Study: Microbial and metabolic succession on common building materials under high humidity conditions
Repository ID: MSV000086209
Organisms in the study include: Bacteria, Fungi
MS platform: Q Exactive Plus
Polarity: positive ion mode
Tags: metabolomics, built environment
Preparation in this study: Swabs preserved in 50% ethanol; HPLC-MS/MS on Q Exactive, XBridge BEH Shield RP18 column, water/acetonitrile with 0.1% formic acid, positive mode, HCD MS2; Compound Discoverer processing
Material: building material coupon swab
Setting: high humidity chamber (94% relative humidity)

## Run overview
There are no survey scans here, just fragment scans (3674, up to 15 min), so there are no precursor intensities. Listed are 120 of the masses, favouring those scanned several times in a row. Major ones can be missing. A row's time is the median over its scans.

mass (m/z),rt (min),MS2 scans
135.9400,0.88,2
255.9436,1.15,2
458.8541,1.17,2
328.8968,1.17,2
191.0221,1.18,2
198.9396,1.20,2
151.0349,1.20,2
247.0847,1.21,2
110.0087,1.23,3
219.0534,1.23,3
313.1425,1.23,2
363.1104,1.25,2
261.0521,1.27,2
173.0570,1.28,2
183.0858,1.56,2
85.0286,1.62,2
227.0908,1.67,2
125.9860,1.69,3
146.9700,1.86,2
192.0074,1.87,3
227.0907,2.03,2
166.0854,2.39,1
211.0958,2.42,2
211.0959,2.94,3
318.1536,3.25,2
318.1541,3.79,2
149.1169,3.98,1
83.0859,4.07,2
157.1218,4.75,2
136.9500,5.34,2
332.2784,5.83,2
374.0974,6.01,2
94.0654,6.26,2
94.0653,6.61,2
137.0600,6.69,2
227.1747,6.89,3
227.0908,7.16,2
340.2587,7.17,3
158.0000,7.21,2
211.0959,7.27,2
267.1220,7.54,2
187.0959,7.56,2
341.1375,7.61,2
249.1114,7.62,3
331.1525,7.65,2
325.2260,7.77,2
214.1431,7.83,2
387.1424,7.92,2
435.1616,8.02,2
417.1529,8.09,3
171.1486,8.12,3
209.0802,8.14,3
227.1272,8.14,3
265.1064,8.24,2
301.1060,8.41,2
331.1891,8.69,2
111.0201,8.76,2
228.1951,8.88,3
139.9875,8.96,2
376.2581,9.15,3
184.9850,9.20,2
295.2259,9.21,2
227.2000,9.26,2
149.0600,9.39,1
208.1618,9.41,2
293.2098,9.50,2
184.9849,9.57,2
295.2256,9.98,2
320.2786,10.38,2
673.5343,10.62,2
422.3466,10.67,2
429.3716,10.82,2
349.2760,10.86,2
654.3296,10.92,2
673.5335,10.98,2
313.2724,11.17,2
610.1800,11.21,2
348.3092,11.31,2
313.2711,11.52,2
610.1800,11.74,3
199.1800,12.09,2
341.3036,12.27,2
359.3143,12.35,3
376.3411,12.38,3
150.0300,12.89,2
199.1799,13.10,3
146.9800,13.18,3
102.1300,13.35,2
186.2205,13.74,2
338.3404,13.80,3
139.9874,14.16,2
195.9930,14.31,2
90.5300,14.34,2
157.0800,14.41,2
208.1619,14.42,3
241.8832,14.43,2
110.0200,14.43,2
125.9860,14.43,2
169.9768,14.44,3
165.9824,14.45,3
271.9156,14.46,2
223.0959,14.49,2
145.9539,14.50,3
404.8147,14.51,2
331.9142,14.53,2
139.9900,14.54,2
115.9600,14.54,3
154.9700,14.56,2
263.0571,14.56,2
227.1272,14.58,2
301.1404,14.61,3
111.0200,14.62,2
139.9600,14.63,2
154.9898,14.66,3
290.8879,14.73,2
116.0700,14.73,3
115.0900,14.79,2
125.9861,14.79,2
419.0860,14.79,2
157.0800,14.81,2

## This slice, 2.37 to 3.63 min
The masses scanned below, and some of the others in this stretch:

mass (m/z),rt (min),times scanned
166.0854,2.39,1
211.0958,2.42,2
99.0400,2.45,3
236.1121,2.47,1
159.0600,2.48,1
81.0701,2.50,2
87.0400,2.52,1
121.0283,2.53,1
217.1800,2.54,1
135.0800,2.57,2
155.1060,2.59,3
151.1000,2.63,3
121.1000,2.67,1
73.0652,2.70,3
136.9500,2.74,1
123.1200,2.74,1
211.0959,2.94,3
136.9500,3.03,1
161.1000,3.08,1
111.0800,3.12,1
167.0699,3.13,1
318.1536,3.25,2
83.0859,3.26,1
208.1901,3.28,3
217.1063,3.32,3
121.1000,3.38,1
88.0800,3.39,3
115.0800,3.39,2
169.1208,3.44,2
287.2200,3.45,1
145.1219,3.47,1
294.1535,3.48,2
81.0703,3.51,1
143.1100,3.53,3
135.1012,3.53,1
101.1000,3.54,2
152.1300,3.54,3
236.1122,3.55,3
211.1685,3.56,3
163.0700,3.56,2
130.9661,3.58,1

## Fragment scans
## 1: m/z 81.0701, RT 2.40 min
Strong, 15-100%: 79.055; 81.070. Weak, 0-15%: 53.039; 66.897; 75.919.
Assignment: Ion formula probably C6H9+.

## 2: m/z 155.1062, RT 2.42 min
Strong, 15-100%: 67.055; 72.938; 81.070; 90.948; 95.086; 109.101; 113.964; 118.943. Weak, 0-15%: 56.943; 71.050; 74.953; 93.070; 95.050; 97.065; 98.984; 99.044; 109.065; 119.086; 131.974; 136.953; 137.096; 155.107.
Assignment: C9H15O2+; most likely C9H14O2 as [M+H]+. No structure assigned. Much of the strong signal is not assigned to this ion.

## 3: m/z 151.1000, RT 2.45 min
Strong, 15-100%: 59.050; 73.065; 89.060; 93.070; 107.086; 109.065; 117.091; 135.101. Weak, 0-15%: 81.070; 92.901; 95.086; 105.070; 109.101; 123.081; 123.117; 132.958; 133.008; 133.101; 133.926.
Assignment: Fragments with one fitting formula: 109.101 C8H13+, 107.086 C8H11+, 105.070 C8H9+, 93.070 C7H9+, 81.070 C6H9+. No confident formula. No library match.

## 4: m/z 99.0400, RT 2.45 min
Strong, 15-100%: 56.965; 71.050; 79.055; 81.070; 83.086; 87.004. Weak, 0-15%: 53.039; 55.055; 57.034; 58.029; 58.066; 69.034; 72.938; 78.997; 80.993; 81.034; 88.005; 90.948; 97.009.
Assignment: No confident formula. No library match.

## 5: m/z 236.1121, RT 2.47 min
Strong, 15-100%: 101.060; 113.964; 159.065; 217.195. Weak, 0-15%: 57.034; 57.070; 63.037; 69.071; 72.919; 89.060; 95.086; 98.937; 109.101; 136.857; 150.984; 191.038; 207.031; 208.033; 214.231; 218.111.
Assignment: Tentatively triacetin, CC(=O)OCC(COC(C)=O)OC(C)=O (C9H14O6, [M+NH4]+).
Candidates for C9H14O6 [M+NH4]+, with the chance of each:
  triacetin, CC(=O)OCC(COC(C)=O)OC(C)=O 0.55
  1,1-diacetyloxypropan-2-yl acetate, CC(=O)OC(C)C(OC(C)=O)OC(C)=O 0.08
  something else 0.37
Annotated peaks:
  159.065 C7H11O4+
  109.101 C8H13+
  101.060 C5H9O2+
  95.086 C7H11+
  89.060 C4H9O2+
  69.071 C5H9+
  57.070 C4H9+
  57.034 C3H5O+

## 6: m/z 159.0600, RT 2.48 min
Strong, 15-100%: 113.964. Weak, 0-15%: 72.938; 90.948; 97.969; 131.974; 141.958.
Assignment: Reads as inorganic or metal-containing ion.

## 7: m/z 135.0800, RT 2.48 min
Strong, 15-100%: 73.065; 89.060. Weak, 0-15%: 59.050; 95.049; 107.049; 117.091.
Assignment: Composition C9H11O+; not identified further.

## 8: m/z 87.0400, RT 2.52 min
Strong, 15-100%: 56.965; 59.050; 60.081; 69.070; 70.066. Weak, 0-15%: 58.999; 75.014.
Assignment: No confident formula. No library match.

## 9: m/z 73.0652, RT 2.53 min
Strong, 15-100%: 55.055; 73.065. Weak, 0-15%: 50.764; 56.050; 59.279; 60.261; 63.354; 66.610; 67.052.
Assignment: C4H9O+; most likely C4H8O as [M+H]+. No structure assigned.

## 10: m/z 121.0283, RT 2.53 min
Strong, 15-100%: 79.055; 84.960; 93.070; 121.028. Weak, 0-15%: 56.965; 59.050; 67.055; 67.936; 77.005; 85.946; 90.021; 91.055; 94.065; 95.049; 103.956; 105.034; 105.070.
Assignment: Ion formula probably C7H5O2+. This scan alone may not settle the call. Much of the strong signal is not assigned to this ion.

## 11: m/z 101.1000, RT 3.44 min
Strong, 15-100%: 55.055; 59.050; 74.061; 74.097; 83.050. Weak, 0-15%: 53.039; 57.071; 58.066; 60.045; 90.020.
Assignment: No confident formula. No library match.

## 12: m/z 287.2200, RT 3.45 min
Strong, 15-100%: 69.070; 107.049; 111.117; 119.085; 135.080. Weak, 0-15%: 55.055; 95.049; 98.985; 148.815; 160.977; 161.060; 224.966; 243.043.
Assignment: Likely 2,2,4-Trimethyl-1,3-pentadienol diisobutyrate, CC(C)C(=O)OCC(C)(C)C(OC(=O)C(C)C)C(C)C (C16H30O4, [M+H]+).
Candidates for C16H30O4 [M+H]+, with the chance of each:
  2,2,4-Trimethyl-1,3-pentadienol diisobutyrate, CC(C)C(=O)OCC(C)(C)C(OC(=O)C(C)C)C(C)C 0.80
  something else 0.20
Annotated peaks:
  135.080 C9H11O+
  119.085 C9H11+
  111.117 C8H15+
  107.049 C7H7O+
  95.049 C6H7O+
  69.070 C5H9+
  55.055 C4H7+

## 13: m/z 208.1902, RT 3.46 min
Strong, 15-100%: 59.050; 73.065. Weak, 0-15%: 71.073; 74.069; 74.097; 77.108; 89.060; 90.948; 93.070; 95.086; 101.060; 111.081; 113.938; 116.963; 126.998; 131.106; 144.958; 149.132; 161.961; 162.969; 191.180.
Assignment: C10H26NO3+; most likely C10H22O3 as [M+NH4]+. No structure assigned. Class: Organooxygen compounds.
Annotated peaks:
  111.081 C7H11O+
  95.086 C7H11+
  89.060 C4H9O2+
  73.065 C4H9O+
  59.050 C3H7O+

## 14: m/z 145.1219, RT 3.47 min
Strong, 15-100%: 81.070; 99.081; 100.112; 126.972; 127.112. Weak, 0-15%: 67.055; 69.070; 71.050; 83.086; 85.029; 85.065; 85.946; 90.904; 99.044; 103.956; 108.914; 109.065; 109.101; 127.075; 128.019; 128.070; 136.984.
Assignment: C8H17O2+; most likely C8H16O2 as [M+H]+. No structure assigned. Much of the strong signal is not assigned to this ion.

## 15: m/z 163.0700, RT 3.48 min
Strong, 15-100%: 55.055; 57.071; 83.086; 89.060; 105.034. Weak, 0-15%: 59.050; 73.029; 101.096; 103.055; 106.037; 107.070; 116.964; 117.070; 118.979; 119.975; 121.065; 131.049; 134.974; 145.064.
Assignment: Fragments with one fitting formula: 107.070 C4H11O3+, 89.060 C4H9O2+, 59.050 C3H7O+. No confident formula. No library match.

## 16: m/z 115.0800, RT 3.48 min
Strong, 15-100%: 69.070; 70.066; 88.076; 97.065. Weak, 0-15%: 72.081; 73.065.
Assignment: No confident formula. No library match.

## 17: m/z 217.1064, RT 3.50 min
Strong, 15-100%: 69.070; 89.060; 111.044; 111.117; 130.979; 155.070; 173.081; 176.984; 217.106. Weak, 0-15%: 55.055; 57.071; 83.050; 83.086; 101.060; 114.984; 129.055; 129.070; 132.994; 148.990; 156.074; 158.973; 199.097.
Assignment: C10H17O5+; most likely C10H16O5 as [M+H]+. No structure assigned.
Annotated peaks:
  217.106 C10H17O5+ precursor
  199.097 C10H15O4+
  173.081 C8H13O4+
  155.070 C8H11O3+
  129.055 C6H9O3+
  111.117 C8H15+
  111.044 C6H7O2+
  101.060 C5H9O2+
  89.060 C4H9O2+
  83.086 C6H11+
  83.050 C5H7O+
  69.070 C5H9+
  57.071 C4H9+
  55.055 C4H7+

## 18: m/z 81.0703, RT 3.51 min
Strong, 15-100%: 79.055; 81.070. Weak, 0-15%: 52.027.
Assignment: Composition C6H9+; not identified further. This scan alone may not settle the call.

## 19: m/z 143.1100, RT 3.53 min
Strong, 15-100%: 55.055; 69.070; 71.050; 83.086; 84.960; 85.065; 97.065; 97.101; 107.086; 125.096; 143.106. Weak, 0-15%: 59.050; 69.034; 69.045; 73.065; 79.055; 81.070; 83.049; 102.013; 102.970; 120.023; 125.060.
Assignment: No confident formula. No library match.

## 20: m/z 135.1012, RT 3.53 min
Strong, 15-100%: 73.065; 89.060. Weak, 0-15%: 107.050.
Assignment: Likely 2-(2-Ethoxyethoxy)ethanol, CCOCCOCCO (C6H14O3, [M+H]+). Class: Organooxygen compounds.
Candidates for C6H14O3 [M+H]+, with the chance of each:
  2-(2-Ethoxyethoxy)ethanol, CCOCCOCCO 0.80
  something else 0.20
Annotated peaks:
  89.060 C4H9O2+
  73.065 C4H9O+

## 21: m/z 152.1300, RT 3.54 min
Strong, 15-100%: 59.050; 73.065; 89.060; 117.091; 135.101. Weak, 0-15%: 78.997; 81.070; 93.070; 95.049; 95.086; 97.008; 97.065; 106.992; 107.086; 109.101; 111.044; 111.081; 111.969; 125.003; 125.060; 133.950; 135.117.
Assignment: Fragments with one fitting formula: 109.101 C8H13+, 107.086 C8H11+, 93.070 C7H9+. No confident formula. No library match.

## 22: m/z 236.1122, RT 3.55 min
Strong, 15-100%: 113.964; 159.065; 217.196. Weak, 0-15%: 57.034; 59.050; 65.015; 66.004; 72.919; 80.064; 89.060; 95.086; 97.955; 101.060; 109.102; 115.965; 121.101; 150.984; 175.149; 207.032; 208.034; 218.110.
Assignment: Tentatively triacetin, CC(=O)OCC(COC(C)=O)OC(C)=O (C9H14O6, [M+NH4]+).
Candidates for C9H14O6 [M+NH4]+, with the chance of each:
  triacetin, CC(=O)OCC(COC(C)=O)OC(C)=O 0.55
  1,1-diacetyloxypropan-2-yl acetate, CC(=O)OC(C)C(OC(C)=O)OC(C)=O 0.08
  something else 0.37
Annotated peaks:
  159.065 C7H11O4+
  109.102 C8H13+
  101.060 C5H9O2+
  95.086 C7H11+
  89.060 C4H9O2+
  59.050 C3H7O+
  57.034 C3H5O+

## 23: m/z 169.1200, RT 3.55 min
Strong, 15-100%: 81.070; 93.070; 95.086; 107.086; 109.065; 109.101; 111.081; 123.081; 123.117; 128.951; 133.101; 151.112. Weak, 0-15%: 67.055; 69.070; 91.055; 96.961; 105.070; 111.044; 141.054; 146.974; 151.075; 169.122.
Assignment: C10H17O2+; most likely C10H16O2 as [M+H]+. No structure assigned.
Annotated peaks:
  169.122 C10H17O2+ precursor
  151.112 C10H15O+
  133.101 C10H13+
  123.117 C9H15+
  123.081 C8H11O+
  111.081 C7H11O+
  111.044 C6H7O2+
  109.101 C8H13+
  109.065 C7H9O+
  107.086 C8H11+
  105.070 C8H9+
  95.086 C7H11+
  93.070 C7H9+
  91.055 C7H7+
  81.070 C6H9+
  69.070 C5H9+
  67.055 C5H7+

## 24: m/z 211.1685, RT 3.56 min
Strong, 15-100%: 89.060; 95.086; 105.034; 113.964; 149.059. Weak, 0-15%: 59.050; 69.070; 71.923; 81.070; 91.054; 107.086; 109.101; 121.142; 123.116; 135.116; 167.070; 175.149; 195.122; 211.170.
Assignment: C13H23O2+; most likely C13H22O2 as [M+H]+. No structure assigned. Much of the strong signal is not assigned to this ion.

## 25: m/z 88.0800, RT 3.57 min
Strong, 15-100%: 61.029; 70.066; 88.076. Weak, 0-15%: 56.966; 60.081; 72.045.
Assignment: No confident formula. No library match.

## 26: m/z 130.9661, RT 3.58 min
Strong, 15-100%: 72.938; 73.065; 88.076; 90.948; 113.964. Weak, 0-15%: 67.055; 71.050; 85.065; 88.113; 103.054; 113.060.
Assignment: Reads as iron adduct ion (FeC2H5NO2+).

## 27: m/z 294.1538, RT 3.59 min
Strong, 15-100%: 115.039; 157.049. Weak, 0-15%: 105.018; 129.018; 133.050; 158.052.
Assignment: Likely Triethyl citrate, CCOC(=O)CC(O)(CC(=O)OCC)C(=O)OCC (C12H20O7, [M+NH4]+).
Candidates for C12H20O7 [M+NH4]+, with the chance of each:
  Triethyl citrate, CCOC(=O)CC(O)(CC(=O)OCC)C(=O)OCC 0.88
  something else 0.12
Annotated peaks:
  157.049 C7H9O4+
  129.018 C5H5O4+
  115.039 C5H7O3+
  105.018 C3H5O4+

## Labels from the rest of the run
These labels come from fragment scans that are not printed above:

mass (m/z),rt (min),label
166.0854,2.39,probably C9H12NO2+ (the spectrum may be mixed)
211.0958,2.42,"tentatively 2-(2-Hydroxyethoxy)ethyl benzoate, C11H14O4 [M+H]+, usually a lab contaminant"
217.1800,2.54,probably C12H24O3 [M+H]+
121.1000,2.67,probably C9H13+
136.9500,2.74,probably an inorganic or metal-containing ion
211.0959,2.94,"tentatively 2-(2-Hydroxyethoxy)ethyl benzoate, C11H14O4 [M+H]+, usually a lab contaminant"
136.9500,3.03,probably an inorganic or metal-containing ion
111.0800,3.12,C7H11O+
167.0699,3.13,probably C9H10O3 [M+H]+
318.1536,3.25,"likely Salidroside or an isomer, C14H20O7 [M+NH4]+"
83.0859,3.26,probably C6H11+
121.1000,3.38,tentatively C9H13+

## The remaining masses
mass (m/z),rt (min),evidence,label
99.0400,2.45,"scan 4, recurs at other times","unknown (perhaps background, or a peak's tail)"
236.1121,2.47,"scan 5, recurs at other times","tentatively triacetin, C9H14O6 [M+NH4]+ (perhaps background, or a peak's tail)"
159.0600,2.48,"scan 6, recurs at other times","probably an inorganic or metal-containing ion (perhaps background, or a peak's tail)"
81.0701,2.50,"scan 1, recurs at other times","tentatively C6H9+ (perhaps background, or a peak's tail)"
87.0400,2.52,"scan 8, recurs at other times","unknown (perhaps background, or a peak's tail)"
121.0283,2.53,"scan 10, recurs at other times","tentatively C7H5O2+ (the spectrum may be mixed) (perhaps background, or a peak's tail)"
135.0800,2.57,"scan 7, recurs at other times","probably C9H11O+ (perhaps background, or a peak's tail)"
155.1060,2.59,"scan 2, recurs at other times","probably C9H14O2 [M+H]+ (the spectrum may be mixed) (perhaps background, or a peak's tail)"
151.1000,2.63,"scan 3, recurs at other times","unknown (perhaps background, or a peak's tail)"
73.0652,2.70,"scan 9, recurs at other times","probably C4H8O [M+H]+ (perhaps background, or a peak's tail)"
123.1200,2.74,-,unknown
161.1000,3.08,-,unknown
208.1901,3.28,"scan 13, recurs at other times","probably C10H22O3 [M+NH4]+ (perhaps background, or a peak's tail)"
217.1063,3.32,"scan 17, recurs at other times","probably C10H16O5 [M+H]+ (perhaps background, or a peak's tail)"
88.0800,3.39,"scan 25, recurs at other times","unknown (perhaps background, or a peak's tail)"
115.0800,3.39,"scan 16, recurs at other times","unknown (perhaps background, or a peak's tail)"
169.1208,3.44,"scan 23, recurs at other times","probably C10H16O2 [M+H]+ (perhaps background, or a peak's tail)"
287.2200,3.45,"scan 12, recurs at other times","likely 2,2,4-Trimethyl-1,3-pentadienol diisobutyrate, C16H30O4 [M+H]+, usually a lab contaminant (perhaps background, or a peak's tail)"
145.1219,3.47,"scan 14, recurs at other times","probably C8H16O2 [M+H]+ (the spectrum may be mixed) (perhaps background, or a peak's tail)"
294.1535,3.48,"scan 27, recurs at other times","likely Triethyl citrate, C12H20O7 [M+NH4]+, usually a lab contaminant (perhaps background, or a peak's tail)"
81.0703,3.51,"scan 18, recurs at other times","probably C6H9+ (perhaps background, or a peak's tail)"
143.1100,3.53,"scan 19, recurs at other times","unknown (perhaps background, or a peak's tail)"
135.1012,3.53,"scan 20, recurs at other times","likely 2-(2-Ethoxyethoxy)ethanol, C6H14O3 [M+H]+, usually a lab contaminant (perhaps background, or a peak's tail)"
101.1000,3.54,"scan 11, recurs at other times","unknown (perhaps background, or a peak's tail)"
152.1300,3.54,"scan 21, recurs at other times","unknown (perhaps background, or a peak's tail)"
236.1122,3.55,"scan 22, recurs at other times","tentatively triacetin, C9H14O6 [M+NH4]+ (perhaps background, or a peak's tail)"
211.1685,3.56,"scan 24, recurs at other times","probably C13H22O2 [M+H]+ (the spectrum may be mixed) (perhaps background, or a peak's tail)"
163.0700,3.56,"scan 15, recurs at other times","unknown (perhaps background, or a peak's tail)"
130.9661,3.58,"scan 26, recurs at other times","probably an iron adduct ion (perhaps background, or a peak's tail)"